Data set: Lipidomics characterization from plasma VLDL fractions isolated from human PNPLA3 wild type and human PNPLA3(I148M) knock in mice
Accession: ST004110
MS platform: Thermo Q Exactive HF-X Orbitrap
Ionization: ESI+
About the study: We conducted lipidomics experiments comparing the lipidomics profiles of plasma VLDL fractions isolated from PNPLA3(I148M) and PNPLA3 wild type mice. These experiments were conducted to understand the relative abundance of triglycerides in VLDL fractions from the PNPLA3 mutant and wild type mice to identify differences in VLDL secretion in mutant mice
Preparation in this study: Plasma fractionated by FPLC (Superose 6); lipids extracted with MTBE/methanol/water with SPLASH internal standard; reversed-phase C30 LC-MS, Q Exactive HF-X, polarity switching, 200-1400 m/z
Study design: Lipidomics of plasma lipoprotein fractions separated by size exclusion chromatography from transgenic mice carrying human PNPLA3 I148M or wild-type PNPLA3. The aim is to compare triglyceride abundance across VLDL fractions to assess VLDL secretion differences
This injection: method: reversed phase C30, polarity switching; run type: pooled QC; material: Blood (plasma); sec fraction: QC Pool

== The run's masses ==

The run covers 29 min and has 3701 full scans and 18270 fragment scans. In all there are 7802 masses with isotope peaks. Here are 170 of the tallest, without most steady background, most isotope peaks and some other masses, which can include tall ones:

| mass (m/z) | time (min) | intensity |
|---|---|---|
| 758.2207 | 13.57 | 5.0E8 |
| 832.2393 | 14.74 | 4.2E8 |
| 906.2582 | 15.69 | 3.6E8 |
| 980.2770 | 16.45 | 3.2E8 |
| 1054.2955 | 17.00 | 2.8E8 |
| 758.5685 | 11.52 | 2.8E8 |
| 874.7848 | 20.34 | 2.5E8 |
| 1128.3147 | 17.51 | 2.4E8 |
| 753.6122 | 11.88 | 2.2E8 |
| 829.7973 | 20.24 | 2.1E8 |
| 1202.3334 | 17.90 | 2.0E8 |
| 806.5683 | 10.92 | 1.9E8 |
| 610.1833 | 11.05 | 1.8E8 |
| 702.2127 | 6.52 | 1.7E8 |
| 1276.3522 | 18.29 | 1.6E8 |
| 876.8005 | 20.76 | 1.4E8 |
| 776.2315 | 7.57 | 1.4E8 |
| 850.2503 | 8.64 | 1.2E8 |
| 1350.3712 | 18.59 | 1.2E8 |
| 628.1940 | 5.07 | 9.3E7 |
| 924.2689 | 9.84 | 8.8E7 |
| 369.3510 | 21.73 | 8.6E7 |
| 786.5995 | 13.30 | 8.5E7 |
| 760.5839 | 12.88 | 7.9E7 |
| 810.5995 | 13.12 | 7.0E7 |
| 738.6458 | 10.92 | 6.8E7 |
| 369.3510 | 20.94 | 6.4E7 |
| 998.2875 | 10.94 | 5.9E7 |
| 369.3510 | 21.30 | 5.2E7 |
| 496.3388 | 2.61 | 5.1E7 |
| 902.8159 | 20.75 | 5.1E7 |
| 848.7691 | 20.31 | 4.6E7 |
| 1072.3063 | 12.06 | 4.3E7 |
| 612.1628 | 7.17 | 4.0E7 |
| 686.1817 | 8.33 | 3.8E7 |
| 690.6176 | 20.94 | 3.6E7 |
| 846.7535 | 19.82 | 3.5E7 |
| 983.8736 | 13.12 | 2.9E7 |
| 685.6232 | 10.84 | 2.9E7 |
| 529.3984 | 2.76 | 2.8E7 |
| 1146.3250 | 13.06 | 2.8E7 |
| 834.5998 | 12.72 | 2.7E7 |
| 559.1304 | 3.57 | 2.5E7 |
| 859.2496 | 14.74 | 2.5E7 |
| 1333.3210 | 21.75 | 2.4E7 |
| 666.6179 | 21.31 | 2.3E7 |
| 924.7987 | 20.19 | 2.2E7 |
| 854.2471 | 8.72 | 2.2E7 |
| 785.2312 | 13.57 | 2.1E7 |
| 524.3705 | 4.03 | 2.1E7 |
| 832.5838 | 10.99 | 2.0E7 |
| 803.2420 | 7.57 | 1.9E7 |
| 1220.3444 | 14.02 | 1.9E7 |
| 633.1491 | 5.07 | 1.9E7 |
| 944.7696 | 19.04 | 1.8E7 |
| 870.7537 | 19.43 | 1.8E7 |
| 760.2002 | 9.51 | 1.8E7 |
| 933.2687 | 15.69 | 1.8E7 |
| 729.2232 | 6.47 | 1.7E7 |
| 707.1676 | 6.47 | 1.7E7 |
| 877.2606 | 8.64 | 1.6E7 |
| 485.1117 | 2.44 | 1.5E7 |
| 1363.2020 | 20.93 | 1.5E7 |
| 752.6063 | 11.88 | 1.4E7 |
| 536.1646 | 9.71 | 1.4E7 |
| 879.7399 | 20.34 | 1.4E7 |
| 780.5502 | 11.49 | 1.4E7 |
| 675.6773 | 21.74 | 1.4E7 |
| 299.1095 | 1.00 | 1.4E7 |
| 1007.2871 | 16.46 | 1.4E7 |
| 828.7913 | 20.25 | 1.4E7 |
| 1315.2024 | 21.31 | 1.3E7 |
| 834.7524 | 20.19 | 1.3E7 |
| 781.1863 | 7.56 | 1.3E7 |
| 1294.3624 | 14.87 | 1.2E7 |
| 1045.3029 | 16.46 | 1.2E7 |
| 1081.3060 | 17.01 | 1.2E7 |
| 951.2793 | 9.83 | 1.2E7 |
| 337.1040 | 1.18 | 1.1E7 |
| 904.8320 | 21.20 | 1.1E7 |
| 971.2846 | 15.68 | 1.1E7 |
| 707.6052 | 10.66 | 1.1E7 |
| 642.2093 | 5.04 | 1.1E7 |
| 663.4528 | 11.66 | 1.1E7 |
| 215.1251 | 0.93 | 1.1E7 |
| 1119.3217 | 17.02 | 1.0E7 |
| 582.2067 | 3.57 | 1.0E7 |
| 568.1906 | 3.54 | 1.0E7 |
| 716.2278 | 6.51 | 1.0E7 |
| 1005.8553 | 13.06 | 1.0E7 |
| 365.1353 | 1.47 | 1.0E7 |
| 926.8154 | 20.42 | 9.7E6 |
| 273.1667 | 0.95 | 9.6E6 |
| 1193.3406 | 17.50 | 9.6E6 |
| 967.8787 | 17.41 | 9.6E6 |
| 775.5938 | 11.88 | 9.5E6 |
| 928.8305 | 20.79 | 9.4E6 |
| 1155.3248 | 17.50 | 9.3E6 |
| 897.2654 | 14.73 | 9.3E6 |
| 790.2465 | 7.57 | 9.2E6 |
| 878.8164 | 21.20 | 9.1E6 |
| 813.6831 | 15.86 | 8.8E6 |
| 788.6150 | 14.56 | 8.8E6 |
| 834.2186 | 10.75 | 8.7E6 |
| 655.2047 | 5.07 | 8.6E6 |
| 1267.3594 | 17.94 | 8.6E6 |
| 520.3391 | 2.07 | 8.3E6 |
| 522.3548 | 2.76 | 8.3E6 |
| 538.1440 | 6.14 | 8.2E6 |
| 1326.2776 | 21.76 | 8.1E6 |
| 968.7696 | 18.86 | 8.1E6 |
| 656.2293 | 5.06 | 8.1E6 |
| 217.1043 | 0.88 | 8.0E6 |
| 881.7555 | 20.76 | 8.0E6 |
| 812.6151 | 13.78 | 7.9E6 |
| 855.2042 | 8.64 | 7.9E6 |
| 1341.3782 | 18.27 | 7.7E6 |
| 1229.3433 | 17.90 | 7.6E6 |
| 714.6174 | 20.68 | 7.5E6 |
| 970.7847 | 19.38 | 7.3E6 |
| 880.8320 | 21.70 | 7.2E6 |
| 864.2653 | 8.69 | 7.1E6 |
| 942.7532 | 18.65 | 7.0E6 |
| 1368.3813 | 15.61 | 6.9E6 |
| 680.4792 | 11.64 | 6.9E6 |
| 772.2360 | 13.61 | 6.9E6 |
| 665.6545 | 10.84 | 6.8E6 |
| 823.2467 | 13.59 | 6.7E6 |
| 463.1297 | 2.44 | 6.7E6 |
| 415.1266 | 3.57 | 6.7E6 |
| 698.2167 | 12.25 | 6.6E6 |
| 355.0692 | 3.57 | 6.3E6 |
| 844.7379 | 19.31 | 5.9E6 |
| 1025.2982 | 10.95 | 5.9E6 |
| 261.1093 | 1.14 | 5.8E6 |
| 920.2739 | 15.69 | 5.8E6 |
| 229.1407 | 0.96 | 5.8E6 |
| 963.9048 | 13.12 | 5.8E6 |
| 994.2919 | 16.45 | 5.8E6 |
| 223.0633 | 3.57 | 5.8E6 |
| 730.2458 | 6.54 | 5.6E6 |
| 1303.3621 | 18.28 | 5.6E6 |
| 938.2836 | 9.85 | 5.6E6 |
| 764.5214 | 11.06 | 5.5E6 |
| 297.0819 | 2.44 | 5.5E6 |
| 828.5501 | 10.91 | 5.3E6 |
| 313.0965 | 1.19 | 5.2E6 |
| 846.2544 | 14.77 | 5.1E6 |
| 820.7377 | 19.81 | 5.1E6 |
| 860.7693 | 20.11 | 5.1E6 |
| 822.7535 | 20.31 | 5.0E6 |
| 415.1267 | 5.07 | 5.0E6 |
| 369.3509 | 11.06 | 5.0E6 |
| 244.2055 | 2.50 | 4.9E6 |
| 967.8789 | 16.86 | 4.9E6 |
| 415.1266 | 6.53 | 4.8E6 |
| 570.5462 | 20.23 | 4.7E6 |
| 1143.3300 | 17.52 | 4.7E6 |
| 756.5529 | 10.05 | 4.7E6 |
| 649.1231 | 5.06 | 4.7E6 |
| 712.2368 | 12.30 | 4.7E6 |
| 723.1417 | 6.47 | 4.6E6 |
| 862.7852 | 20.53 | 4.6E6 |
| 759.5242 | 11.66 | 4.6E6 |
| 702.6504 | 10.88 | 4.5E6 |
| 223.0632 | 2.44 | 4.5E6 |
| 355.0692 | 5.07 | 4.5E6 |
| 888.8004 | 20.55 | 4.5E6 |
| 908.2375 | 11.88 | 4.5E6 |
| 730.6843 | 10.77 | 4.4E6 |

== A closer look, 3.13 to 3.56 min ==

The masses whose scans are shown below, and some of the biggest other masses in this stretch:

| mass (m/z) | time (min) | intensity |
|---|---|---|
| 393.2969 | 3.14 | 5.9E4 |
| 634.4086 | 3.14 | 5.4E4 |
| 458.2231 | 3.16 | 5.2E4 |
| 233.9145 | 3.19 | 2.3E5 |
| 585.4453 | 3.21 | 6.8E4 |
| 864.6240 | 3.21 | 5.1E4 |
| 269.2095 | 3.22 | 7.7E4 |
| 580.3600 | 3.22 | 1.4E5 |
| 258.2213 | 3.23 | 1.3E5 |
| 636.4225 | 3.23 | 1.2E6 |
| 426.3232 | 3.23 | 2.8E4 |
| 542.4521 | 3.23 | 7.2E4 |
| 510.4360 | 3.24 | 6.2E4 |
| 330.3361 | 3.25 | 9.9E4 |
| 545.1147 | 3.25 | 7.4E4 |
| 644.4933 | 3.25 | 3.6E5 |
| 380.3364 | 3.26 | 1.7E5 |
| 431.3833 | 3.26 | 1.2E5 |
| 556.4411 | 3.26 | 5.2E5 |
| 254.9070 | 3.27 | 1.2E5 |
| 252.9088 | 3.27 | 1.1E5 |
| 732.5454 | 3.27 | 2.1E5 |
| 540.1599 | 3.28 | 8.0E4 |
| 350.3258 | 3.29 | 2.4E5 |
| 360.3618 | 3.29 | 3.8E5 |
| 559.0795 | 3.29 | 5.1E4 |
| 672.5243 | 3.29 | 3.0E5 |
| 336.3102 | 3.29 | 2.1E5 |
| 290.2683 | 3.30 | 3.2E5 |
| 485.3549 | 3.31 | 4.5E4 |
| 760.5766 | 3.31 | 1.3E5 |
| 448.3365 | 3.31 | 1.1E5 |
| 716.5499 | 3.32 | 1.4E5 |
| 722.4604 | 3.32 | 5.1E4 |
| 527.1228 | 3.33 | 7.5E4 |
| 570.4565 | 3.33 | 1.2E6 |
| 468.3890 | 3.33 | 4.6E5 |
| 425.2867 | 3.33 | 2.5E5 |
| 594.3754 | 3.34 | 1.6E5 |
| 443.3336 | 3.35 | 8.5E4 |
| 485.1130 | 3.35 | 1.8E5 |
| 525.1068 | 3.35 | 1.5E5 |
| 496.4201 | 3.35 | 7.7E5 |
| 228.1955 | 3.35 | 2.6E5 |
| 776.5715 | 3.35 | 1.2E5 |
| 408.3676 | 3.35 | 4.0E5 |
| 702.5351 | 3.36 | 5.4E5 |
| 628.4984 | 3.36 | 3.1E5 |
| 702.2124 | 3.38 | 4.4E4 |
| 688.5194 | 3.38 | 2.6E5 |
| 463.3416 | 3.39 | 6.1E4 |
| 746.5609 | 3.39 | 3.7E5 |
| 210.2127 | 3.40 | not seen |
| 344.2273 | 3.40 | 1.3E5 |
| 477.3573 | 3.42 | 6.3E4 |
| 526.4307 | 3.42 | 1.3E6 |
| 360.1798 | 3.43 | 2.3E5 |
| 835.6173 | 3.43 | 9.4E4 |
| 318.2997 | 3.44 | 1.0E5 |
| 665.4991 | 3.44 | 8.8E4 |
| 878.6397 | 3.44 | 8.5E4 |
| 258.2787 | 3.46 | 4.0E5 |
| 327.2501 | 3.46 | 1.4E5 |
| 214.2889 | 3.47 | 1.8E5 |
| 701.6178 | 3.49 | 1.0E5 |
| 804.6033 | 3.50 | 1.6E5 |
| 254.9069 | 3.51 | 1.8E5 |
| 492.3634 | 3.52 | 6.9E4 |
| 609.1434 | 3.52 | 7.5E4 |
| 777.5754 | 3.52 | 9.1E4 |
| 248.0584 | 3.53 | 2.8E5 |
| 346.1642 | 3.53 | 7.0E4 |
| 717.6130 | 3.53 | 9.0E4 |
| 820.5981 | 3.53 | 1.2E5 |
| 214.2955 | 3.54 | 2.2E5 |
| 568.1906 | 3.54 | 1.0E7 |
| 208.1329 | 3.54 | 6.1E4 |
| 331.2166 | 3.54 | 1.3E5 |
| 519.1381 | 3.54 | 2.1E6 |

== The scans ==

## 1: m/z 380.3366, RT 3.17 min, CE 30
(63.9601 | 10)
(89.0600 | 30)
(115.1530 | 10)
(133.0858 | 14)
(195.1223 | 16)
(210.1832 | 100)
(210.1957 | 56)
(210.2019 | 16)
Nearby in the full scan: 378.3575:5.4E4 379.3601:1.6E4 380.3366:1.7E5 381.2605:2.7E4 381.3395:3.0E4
Tentative composition C20H46NO5+.

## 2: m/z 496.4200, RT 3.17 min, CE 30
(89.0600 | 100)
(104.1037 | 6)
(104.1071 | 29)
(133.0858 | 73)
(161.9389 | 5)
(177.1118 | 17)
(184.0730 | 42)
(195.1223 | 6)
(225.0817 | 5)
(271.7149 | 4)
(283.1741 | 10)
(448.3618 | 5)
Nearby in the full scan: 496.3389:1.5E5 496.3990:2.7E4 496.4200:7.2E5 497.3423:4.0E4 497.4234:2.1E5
Small ions: 133.0858 C6H13O3+, 104.1071 C5H14NO+, 89.0600 C4H9O2+.

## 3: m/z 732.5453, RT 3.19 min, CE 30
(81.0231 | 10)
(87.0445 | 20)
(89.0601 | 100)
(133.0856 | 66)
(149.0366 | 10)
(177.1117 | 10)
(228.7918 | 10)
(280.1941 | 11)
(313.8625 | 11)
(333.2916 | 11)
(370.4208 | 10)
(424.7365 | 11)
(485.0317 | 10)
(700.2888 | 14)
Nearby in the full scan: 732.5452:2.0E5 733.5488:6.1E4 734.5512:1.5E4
Ion C36H78NO13+, likely [M+NH4]+ of C36H74O13; structure open. This scan alone may not settle the call. Estimated probability 0.70.
Structure candidates for C36H74O13 [M+NH4]+, most likely first:
CCCCCCCCCCCCOCCOCCOCCOCCOCCOCCOCCOCCOCCOCCOCCOCCO (24%)
CCCCCCCOCCOCCOCCOCCOCCOCCOCCOCCOCCOCCOCCOCCOCCCCC (3%)
something else (73%)
Fragment ions:
87.0445: C4H7O2+
89.0601: C4H9O2+
133.0856: C6H13O3+
177.1117: C8H17O4+

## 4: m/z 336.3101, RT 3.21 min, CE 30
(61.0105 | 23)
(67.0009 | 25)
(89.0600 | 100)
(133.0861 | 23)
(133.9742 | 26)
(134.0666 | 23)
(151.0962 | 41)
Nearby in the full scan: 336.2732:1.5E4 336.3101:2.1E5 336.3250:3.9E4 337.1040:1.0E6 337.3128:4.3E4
Tentatively Triethylene Glycol Monododecyl Ether, CCCCCCCCCCCCOCCOCCOCCO or a related isomer (C18H38O4, [M+NH4]+). Estimated probability 0.50.
Structure candidates for C18H38O4 [M+NH4]+, most likely first:
Triethylene Glycol Monododecyl Ether, CCCCCCCCCCCCOCCOCCOCCO (23%)
something else (77%)
Fragment ions:
151.0962: C6H15O4+

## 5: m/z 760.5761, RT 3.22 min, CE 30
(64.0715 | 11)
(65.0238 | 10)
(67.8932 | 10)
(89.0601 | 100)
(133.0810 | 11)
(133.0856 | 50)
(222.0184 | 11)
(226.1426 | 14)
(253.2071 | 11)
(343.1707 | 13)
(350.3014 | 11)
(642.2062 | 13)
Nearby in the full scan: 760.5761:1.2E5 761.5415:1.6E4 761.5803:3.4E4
Tentatively CCCCCCCCCCCCCCOCCOCCOCCOCCOCCOCCOCCOCCOCCOCCOCCOCCO or a related isomer (C38H78O13, [M+NH4]+). Estimated probability 0.59. Class: Organooxygen compounds. This scan alone may not settle the call.
Fragment ions:
65.0238: CH5O3+
89.0601: C4H9O2+
133.0856: C6H13O3+

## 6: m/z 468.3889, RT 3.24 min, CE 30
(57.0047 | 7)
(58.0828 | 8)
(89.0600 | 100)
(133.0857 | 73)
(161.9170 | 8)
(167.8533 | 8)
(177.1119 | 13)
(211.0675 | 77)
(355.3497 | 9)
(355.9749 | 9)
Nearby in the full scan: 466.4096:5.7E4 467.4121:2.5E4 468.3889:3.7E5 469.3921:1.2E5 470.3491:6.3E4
Tentative composition C24H54NO7+. This spectrum alone may not be enough to confirm it. Estimated probability 0.79.
Structure candidates for C24H50O7 [M+NH4]+, most likely first:
CCCCCCCCCCOCC(C)OCC(C)OCCOCCOCCOCCO (in silico) (11%)
something else (89%)

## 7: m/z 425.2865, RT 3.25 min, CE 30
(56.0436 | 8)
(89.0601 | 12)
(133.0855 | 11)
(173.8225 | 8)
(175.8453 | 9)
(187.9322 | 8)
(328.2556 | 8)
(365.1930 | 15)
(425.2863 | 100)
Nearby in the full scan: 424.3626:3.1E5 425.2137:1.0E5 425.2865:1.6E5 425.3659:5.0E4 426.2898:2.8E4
Tentative composition C22H42NaO6+.

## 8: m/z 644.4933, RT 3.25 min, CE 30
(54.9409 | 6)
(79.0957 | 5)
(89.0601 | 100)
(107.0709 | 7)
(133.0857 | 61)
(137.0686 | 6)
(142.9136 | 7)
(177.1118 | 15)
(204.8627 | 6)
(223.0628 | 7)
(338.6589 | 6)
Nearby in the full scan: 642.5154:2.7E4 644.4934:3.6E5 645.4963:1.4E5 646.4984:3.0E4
Ion C32H70NO11+, likely [M+NH4]+ of C32H66O11; structure open. Estimated probability 0.85. Class: Organooxygen compounds.
Structure candidates for C32H66O11 [M+NH4]+, most likely first:
CCCCCCCCCCCCOCCOCCOCCOCCOCCOCCOCCOCCOCCOCCO (20%)
CC(C)CC(C)CC(CC(C)C)OCCOCCOCCOCCOCCOCCOCCOCCOCCOCCO (6%)
CCCCCCCCCCC(C)OCCOCCOCCOCCOCCOCCOCCOCCOCCOCCO (in silico) (4%)
something else (70%)
Fragment ions:
89.0601: C4H9O2+
107.0709: C4H11O3+
133.0857: C6H13O3+
177.1118: C8H17O4+

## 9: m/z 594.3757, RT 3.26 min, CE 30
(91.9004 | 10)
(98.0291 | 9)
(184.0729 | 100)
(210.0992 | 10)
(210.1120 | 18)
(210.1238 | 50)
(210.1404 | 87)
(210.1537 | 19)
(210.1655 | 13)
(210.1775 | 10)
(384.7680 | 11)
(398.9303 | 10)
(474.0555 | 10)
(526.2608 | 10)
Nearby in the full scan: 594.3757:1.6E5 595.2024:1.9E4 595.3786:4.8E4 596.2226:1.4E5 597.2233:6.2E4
Tentative composition C29H57NO9P+. Estimated probability 0.69.
Fragment ions:
184.0729: C5H15NO4P+
210.1120: C11H16NO3+

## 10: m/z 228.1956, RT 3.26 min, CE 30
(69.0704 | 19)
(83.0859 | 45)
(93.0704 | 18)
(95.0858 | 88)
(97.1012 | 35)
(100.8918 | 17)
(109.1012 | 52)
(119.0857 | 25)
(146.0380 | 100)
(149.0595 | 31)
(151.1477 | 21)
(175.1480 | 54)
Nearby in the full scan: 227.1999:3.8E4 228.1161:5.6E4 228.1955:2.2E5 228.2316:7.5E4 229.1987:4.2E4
The ion is C13H26NO2+. Estimated probability 1.00.
Fragment ions:
69.0704: C5H9+
83.0859: C6H11+
93.0704: C7H9+
95.0858: C7H11+
97.1012: C7H13+
109.1012: C8H13+
119.0857: C9H11+
151.1477: C11H19+ (C2H7NO2 lost)
175.1480: C13H19+ (2 H2O + NH3 lost)

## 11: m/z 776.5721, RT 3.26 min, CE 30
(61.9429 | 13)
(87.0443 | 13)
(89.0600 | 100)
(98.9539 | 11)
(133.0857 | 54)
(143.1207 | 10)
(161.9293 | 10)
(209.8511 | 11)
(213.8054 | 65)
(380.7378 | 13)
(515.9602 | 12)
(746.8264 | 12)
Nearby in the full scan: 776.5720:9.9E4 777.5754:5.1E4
Tentative composition C38H82NO14+. This spectrum alone may not be enough to confirm it. Estimated probability 0.73.
Structure candidates for C38H78O14 [M+NH4]+, most likely first:
CCCCCCCCCCCCOCCOCCOCCOCCOCCOCCOCCOCCOCCOCCOCCOCCOCCO (23%)
something else (77%)
Fragment ions:
87.0443: C4H7O2+
89.0600: C4H9O2+
133.0857: C6H13O3+

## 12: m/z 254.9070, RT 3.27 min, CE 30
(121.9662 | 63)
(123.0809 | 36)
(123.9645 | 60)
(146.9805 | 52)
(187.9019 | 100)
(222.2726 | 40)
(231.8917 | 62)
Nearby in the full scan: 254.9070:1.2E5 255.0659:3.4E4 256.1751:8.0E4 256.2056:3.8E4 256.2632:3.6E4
Reads as inorganic or metal-containing ion. Estimated probability 0.80.

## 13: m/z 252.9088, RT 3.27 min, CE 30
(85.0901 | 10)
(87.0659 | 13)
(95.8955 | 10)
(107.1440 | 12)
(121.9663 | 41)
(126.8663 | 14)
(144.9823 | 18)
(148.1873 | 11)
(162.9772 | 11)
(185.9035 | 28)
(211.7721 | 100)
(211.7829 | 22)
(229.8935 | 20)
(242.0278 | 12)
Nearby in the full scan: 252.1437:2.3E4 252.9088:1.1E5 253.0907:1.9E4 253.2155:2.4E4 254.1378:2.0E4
Reads as inorganic or metal-containing ion. Estimated probability 0.65.

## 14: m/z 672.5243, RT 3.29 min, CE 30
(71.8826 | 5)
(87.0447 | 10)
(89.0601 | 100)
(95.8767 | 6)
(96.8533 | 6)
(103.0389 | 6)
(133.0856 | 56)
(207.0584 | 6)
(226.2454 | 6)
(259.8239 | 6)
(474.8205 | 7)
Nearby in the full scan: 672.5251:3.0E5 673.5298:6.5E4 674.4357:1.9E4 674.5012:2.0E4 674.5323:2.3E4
Tentatively CCCCCCCCCCCCCCOCCOCCOCCOCCOCCOCCOCCOCCOCCOCCO or a related isomer (C34H70O11, [M+NH4]+). Estimated probability 0.52. Class: Organooxygen compounds.
Structure candidates for C34H70O11 [M+NH4]+, most likely first:
CCCCCCCCCCCCCCOCCOCCOCCOCCOCCOCCOCCOCCOCCOCCO (38%)
something else (62%)
Fragment ions:
87.0447: C4H7O2+
89.0601: C4H9O2+
103.0389: C4H7O3+
133.0856: C6H13O3+

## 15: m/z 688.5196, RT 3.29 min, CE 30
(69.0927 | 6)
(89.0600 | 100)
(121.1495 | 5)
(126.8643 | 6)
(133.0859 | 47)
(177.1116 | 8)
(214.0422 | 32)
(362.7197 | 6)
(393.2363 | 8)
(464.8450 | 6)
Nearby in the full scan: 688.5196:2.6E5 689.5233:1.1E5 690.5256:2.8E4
Tentatively CCCCCCCCCCCCOCCOCCOCCOCCOCCOCCOCCOCCOCCOCCOCCO or a related isomer (C34H70O12, [M+NH4]+). Estimated probability 0.52. Class: Organooxygen compounds.
Structure candidates for C34H70O12 [M+NH4]+, most likely first:
CCCCCCCCCCCCOCCOCCOCCOCCOCCOCCOCCOCCOCCOCCOCCO (38%)
something else (62%)
Fragment ions:
89.0600: C4H9O2+
133.0859: C6H13O3+
177.1116: C8H17O4+

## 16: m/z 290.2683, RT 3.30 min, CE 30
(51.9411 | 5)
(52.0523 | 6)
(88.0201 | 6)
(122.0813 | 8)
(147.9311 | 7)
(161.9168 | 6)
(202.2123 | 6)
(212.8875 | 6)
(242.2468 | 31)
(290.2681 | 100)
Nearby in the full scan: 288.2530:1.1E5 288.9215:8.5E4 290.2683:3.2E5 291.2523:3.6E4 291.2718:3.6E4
Tentative composition C16H36NO3+. This scan alone may not settle the call.

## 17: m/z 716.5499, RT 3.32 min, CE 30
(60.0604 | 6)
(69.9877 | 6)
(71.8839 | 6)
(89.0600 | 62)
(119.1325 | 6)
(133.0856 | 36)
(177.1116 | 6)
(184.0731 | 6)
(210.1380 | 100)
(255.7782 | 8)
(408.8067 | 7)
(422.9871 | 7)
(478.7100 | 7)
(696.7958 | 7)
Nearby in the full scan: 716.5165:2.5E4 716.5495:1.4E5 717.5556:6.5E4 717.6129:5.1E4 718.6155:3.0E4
Tentative composition C36H78NO12+. This scan alone may not settle the call. Much of the strong signal is not assigned to this ion.

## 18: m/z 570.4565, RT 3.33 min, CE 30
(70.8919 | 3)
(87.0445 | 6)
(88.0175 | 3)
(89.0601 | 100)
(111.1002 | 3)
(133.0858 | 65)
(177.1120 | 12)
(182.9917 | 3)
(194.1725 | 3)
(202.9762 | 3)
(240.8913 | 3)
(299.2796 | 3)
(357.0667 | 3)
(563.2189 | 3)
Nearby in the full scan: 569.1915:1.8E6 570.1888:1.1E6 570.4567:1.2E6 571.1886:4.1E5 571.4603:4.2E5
Ion C29H64NO9+, likely [M+NH4]+ of C29H60O9; structure open. Estimated probability 0.93. Class: Organooxygen compounds.
Structure candidates for C29H60O9 [M+NH4]+, most likely first:
CCCCCCCCCCCC(C)OCCOCCOCCOCCOCCOCCOCCOCCO (26%)
CCCCCCCCCCCCCOCCOCCOCCOCCOCCOCCOCCOCCO (14%)
CCCCCCCCCCC(CC)OCCOCCOCCOCCOCCOCCOCCOCCO (in silico) (4%)
CCCCCCC(CCCCCC)OCCOCCOCCOCCOCCOCCOCCOCCO (in silico) (3%)
something else (53%)
Fragment ions:
87.0445: C4H7O2+
89.0601: C4H9O2+
133.0858: C6H13O3+
177.1120: C8H17O4+

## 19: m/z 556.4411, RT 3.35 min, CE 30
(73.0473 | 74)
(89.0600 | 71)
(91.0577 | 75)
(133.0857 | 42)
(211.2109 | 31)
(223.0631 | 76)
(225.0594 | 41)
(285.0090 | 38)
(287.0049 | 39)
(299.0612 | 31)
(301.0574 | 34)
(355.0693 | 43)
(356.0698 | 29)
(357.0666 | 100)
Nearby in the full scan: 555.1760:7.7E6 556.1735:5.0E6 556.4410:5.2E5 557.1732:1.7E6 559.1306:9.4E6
Small ions: 133.0857 C6H13O3+, 89.0600 C4H9O2+. The spectrum may be mixed.

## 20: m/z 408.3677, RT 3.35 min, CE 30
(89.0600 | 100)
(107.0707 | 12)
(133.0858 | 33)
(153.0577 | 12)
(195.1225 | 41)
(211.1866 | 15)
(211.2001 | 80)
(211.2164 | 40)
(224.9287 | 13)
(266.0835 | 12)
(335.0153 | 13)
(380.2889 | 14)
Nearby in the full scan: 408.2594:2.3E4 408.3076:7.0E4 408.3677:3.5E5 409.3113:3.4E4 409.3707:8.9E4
Ion C22H50NO5+, likely [M+NH4]+ of C22H46O5; structure open.

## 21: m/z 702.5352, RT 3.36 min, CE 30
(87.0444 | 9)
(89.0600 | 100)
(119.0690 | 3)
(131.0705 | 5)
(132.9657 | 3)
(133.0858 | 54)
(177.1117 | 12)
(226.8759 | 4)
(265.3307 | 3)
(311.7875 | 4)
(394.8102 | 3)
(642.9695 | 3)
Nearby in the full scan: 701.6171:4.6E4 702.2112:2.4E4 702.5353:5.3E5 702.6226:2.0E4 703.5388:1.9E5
Tentative composition C35H76NO12+. Estimated probability 0.58.
Structure candidates for C35H72O12 [M+NH4]+, most likely first:
CCCCCCCCCCCCCOCCOCCOCCOCCOCCOCCOCCOCCOCCOCCOCCO (23%)
something else (77%)
Fragment ions:
87.0444: C4H7O2+
89.0600: C4H9O2+
131.0705: C6H11O3+
133.0858: C6H13O3+
177.1117: C8H17O4+

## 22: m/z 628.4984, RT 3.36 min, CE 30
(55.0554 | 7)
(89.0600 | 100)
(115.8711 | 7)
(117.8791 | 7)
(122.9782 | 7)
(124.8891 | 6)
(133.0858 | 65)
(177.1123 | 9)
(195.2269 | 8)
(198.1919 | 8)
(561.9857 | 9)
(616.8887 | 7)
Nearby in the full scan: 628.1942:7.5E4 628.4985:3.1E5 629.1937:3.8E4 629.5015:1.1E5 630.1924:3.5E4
Tentative composition C32H70NO10+. This scan alone may not settle the call. Estimated probability 0.73.
Structure candidates for C32H66O10 [M+NH4]+, most likely first:
CCCCCCCCCCCCCCOCCOCCOCCOCCOCCOCCOCCOCCOCCO (24%)
something else (76%)
Fragment ions:
89.0600: C4H9O2+
133.0858: C6H13O3+
177.1123: C8H17O4+

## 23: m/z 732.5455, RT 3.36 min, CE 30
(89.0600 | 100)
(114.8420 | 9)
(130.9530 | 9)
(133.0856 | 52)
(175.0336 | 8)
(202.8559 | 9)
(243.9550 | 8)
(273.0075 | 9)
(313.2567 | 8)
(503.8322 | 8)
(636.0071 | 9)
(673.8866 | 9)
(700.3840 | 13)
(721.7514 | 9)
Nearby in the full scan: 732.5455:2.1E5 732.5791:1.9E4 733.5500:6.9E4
Ion C36H78NO13+, likely [M+NH4]+ of C36H74O13; structure open. Estimated probability 0.75.
Structure candidates for C36H74O13 [M+NH4]+, most likely first:
CCCCCCCCCCCCOCCOCCOCCOCCOCCOCCOCCOCCOCCOCCOCCOCCO (38%)
CCCCCCCOCCOCCOCCOCCOCCOCCOCCOCCOCCOCCOCCOCCOCCCCC (5%)
CCCCCCOCCOCCOCCOCCOCCOCCOCCOCCOCCOCCOCCOCCOCCCCCC (4%)
CCCCCCCCOCCOCCOCCOCCOCCOCCOCCOCCOCCOCCOCCOCCOCCCC (4%)
something else (49%)
Fragment ions:
89.0600: C4H9O2+
133.0856: C6H13O3+

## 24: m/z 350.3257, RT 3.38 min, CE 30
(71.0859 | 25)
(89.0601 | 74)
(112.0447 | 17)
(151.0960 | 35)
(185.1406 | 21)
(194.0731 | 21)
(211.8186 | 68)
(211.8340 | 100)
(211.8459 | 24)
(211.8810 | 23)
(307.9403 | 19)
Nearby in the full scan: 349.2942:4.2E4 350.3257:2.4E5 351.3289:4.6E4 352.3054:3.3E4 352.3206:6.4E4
Tentative composition C19H44NO4+. Much of the strong signal is not assigned to this ion.

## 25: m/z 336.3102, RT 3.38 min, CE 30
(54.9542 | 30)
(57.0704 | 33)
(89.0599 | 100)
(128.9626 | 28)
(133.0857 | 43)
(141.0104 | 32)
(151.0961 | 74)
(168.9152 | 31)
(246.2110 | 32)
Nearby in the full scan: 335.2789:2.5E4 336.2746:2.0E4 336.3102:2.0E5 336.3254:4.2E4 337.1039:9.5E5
Tentatively Triethylene Glycol Monododecyl Ether, CCCCCCCCCCCCOCCOCCOCCO or a related isomer (C18H38O4, [M+NH4]+). Estimated probability 0.51.
Fragment ions:
57.0704: C4H9+
151.0961: C6H15O4+

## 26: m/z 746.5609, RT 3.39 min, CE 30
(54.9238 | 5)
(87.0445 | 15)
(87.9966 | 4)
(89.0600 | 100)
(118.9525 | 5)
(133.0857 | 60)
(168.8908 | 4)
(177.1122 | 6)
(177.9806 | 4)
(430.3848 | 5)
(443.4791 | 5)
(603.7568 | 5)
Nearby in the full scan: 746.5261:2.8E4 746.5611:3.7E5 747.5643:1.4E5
Tentatively CCCCCCCCCCCCCOCCOCCOCCOCCOCCOCCOCCOCCOCCOCCOCCOCCO or a related isomer (C37H76O13, [M+NH4]+). Estimated probability 0.52. Class: Organooxygen compounds.
Structure candidates for C37H76O13 [M+NH4]+, most likely first:
CCCCCCCCCCCCCOCCOCCOCCOCCOCCOCCOCCOCCOCCOCCOCCOCCO (40%)
CC(C)CCCCCCCCCCOCCOCCOCCOCCOCCOCCOCCOCCOCCOCCOCCOCCO (4%)
something else (56%)
Fragment ions:
87.0445: C4H7O2+
89.0600: C4H9O2+
133.0857: C6H13O3+
177.1122: C8H17O4+

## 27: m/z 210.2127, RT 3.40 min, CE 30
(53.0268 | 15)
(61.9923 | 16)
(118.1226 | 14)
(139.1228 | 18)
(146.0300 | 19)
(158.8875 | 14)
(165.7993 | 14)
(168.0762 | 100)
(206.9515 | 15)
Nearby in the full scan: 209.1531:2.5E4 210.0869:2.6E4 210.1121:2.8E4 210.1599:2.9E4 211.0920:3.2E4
Unassigned.

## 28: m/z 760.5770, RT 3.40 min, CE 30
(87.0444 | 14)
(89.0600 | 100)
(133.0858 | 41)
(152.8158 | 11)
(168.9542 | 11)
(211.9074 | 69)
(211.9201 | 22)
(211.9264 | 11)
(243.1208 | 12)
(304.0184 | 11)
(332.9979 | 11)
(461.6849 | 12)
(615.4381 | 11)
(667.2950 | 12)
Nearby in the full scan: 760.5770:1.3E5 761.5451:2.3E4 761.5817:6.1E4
Tentative composition C38H82NO13+.

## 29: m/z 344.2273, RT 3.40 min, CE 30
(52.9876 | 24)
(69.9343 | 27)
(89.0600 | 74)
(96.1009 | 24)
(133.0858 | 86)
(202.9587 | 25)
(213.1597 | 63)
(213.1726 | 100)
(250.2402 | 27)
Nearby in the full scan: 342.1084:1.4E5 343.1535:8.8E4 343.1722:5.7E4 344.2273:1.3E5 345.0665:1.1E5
Tentative composition C14H34NO8+. Estimated probability 0.73.
Fragment ions:
89.0600: C4H9O2+
133.0858: C6H13O3+

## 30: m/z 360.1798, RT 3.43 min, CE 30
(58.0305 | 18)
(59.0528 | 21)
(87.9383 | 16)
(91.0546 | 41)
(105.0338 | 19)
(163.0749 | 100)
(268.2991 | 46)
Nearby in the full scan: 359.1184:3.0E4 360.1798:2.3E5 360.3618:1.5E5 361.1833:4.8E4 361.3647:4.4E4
Tentative composition C20H26NO5+. This scan alone may not settle the call. Estimated probability 0.88.
Fragment ions:
91.0546: C7H7+
105.0338: C7H5O+
163.0749: C10H11O2+

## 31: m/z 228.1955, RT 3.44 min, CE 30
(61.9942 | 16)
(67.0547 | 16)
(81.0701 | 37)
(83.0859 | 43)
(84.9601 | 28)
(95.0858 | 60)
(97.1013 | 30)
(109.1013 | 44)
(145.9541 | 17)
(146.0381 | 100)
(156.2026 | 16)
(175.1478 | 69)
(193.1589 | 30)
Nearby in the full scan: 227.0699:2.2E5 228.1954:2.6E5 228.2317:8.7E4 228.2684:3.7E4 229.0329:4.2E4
The ion is C13H26NO2+. Estimated probability 1.00.
Fragment ions:
67.0547: C5H7+
81.0701: C6H9+
83.0859: C6H11+
95.0858: C7H11+
97.1013: C7H13+
109.1013: C8H13+
175.1478: C13H19+ (2 H2O + NH3 lost)
193.1589: C13H21O+ (H2O + NH3 lost)

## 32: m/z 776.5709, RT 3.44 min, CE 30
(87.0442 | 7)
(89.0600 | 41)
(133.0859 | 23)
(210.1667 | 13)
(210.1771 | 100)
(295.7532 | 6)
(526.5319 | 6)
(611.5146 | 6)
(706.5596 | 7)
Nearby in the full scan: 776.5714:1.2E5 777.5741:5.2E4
Tentative composition C38H82NO14+. This spectrum alone may not be enough to confirm it. Much of the strong signal is not assigned to this ion.

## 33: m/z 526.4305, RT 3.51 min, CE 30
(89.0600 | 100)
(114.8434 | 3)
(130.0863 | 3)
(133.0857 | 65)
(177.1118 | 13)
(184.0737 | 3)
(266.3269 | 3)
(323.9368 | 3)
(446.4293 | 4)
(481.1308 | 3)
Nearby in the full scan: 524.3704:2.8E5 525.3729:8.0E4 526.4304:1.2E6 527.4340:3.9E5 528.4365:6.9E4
Ion C27H60NO8+, likely [M+NH4]+ of C27H56O8; structure open. Estimated probability 0.95. Class: Organooxygen compounds.
Structure candidates for C27H56O8 [M+NH4]+, most likely first:
CCCCCCCCCCCCCOCCOCCOCCOCCOCCOCCOCCO (19%)
CCCCCCCCCCCC(C)OCCOCCOCCOCCOCCOCCOCCO (in silico) (10%)
something else (71%)

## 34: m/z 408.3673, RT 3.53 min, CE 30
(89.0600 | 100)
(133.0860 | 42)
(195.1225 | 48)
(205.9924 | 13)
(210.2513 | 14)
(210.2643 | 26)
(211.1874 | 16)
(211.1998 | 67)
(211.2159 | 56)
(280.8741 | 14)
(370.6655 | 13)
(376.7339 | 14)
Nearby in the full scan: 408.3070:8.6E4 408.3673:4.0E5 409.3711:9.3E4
Ion C22H50NO5+, likely [M+NH4]+ of C22H46O5; structure open. Much of the strong signal is not assigned to this ion.

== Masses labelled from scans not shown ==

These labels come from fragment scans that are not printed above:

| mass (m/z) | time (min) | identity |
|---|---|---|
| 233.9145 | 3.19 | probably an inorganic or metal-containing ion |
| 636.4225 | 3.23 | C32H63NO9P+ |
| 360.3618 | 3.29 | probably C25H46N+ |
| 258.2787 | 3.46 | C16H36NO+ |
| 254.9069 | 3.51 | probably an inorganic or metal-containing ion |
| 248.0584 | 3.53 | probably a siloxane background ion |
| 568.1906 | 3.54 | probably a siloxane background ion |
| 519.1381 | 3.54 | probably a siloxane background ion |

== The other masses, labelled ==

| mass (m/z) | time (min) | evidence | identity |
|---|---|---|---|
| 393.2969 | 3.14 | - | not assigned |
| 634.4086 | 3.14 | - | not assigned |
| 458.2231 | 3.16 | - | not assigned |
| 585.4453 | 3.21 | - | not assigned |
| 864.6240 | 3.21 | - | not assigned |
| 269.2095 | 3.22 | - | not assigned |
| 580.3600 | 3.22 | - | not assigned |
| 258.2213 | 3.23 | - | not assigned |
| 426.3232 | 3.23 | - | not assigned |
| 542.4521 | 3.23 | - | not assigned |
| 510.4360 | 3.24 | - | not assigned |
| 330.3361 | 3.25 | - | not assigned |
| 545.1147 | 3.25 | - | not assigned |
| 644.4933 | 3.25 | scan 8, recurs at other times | probably C32H66O11 [M+NH4]+ (perhaps background, or a peak's tail) |
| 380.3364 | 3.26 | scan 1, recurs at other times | tentatively C20H46NO5+ (perhaps background, or a peak's tail) |
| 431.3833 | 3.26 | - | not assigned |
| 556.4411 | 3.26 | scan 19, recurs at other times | not assigned (perhaps background, or a peak's tail) |
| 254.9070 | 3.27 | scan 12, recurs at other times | probably an inorganic or metal-containing ion (perhaps background, or a peak's tail) |
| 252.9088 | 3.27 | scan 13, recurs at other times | probably an inorganic or metal-containing ion (perhaps background, or a peak's tail) |
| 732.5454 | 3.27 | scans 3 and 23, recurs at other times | probably C36H74O13 [M+NH4]+ (perhaps background, or a peak's tail) |
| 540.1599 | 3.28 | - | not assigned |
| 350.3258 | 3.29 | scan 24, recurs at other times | tentatively C19H44NO4+ (the spectrum may be mixed) (perhaps background, or a peak's tail) |
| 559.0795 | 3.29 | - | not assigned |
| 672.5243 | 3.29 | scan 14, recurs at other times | tentatively CCCCCCCCCCCCCCOCCOCCOCCOCCOCCOCCOCCOCCOCCOCCO or an isomer, C34H70O11 [M+NH4]+, usually a lab contaminant (perhaps background, or a peak's tail) |
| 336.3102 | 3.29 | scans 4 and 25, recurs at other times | tentatively Triethylene Glycol Monododecyl Ether or an isomer, C18H38O4 [M+NH4]+, usually a lab contaminant (perhaps background, or a peak's tail) |
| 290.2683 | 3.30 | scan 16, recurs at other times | tentatively C16H36NO3+ (perhaps background, or a peak's tail) |
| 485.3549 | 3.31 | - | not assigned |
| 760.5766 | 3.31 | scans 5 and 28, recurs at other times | tentatively CCCCCCCCCCCCCCOCCOCCOCCOCCOCCOCCOCCOCCOCCOCCOCCOCCO or an isomer, C38H78O13 [M+NH4]+, usually a lab contaminant (perhaps background, or a peak's tail) |
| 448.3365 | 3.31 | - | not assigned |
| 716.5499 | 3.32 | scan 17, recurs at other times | tentatively C36H78NO12+ (the spectrum may be mixed) (perhaps background, or a peak's tail) |
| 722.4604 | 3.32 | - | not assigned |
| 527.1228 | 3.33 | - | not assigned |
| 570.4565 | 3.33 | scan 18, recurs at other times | probably C29H60O9 [M+NH4]+ (perhaps background, or a peak's tail) |
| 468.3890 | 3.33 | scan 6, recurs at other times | tentatively C24H54NO7+ (perhaps background, or a peak's tail) |
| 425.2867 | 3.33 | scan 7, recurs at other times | tentatively C22H42NaO6+ (perhaps background, or a peak's tail) |
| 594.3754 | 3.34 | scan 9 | tentatively C29H57NO9P+ |
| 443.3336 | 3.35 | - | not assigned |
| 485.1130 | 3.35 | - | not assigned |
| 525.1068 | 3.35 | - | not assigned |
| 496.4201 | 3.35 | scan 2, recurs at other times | not assigned (perhaps background, or a peak's tail) |
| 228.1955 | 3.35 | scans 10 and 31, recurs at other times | C13H26NO2+ (perhaps background, or a peak's tail) |
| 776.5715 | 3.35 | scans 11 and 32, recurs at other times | tentatively C38H82NO14+ (perhaps background, or a peak's tail) |
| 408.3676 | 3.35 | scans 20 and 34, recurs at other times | probably C22H46O5 [M+NH4]+ (perhaps background, or a peak's tail) |
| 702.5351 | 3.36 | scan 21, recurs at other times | tentatively C35H76NO12+ (perhaps background, or a peak's tail) |
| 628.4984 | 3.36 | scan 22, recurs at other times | tentatively C32H70NO10+ (perhaps background, or a peak's tail) |
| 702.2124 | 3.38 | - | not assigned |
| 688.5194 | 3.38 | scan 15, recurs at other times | tentatively CCCCCCCCCCCCOCCOCCOCCOCCOCCOCCOCCOCCOCCOCCOCCO or an isomer, C34H70O12 [M+NH4]+, usually a lab contaminant (perhaps background, or a peak's tail) |
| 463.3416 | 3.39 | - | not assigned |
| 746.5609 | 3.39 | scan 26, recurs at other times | tentatively CCCCCCCCCCCCCOCCOCCOCCOCCOCCOCCOCCOCCOCCOCCOCCOCCO or an isomer, C37H76O13 [M+NH4]+, usually a lab contaminant (perhaps background, or a peak's tail) |
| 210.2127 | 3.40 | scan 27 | not assigned |
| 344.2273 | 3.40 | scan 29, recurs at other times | tentatively C14H34NO8+ (perhaps background, or a peak's tail) |
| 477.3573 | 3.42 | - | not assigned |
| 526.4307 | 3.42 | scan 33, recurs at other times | probably C27H56O8 [M+NH4]+ (perhaps background, or a peak's tail) |
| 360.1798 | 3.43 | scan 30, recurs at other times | tentatively C20H26NO5+ (perhaps background, or a peak's tail) |
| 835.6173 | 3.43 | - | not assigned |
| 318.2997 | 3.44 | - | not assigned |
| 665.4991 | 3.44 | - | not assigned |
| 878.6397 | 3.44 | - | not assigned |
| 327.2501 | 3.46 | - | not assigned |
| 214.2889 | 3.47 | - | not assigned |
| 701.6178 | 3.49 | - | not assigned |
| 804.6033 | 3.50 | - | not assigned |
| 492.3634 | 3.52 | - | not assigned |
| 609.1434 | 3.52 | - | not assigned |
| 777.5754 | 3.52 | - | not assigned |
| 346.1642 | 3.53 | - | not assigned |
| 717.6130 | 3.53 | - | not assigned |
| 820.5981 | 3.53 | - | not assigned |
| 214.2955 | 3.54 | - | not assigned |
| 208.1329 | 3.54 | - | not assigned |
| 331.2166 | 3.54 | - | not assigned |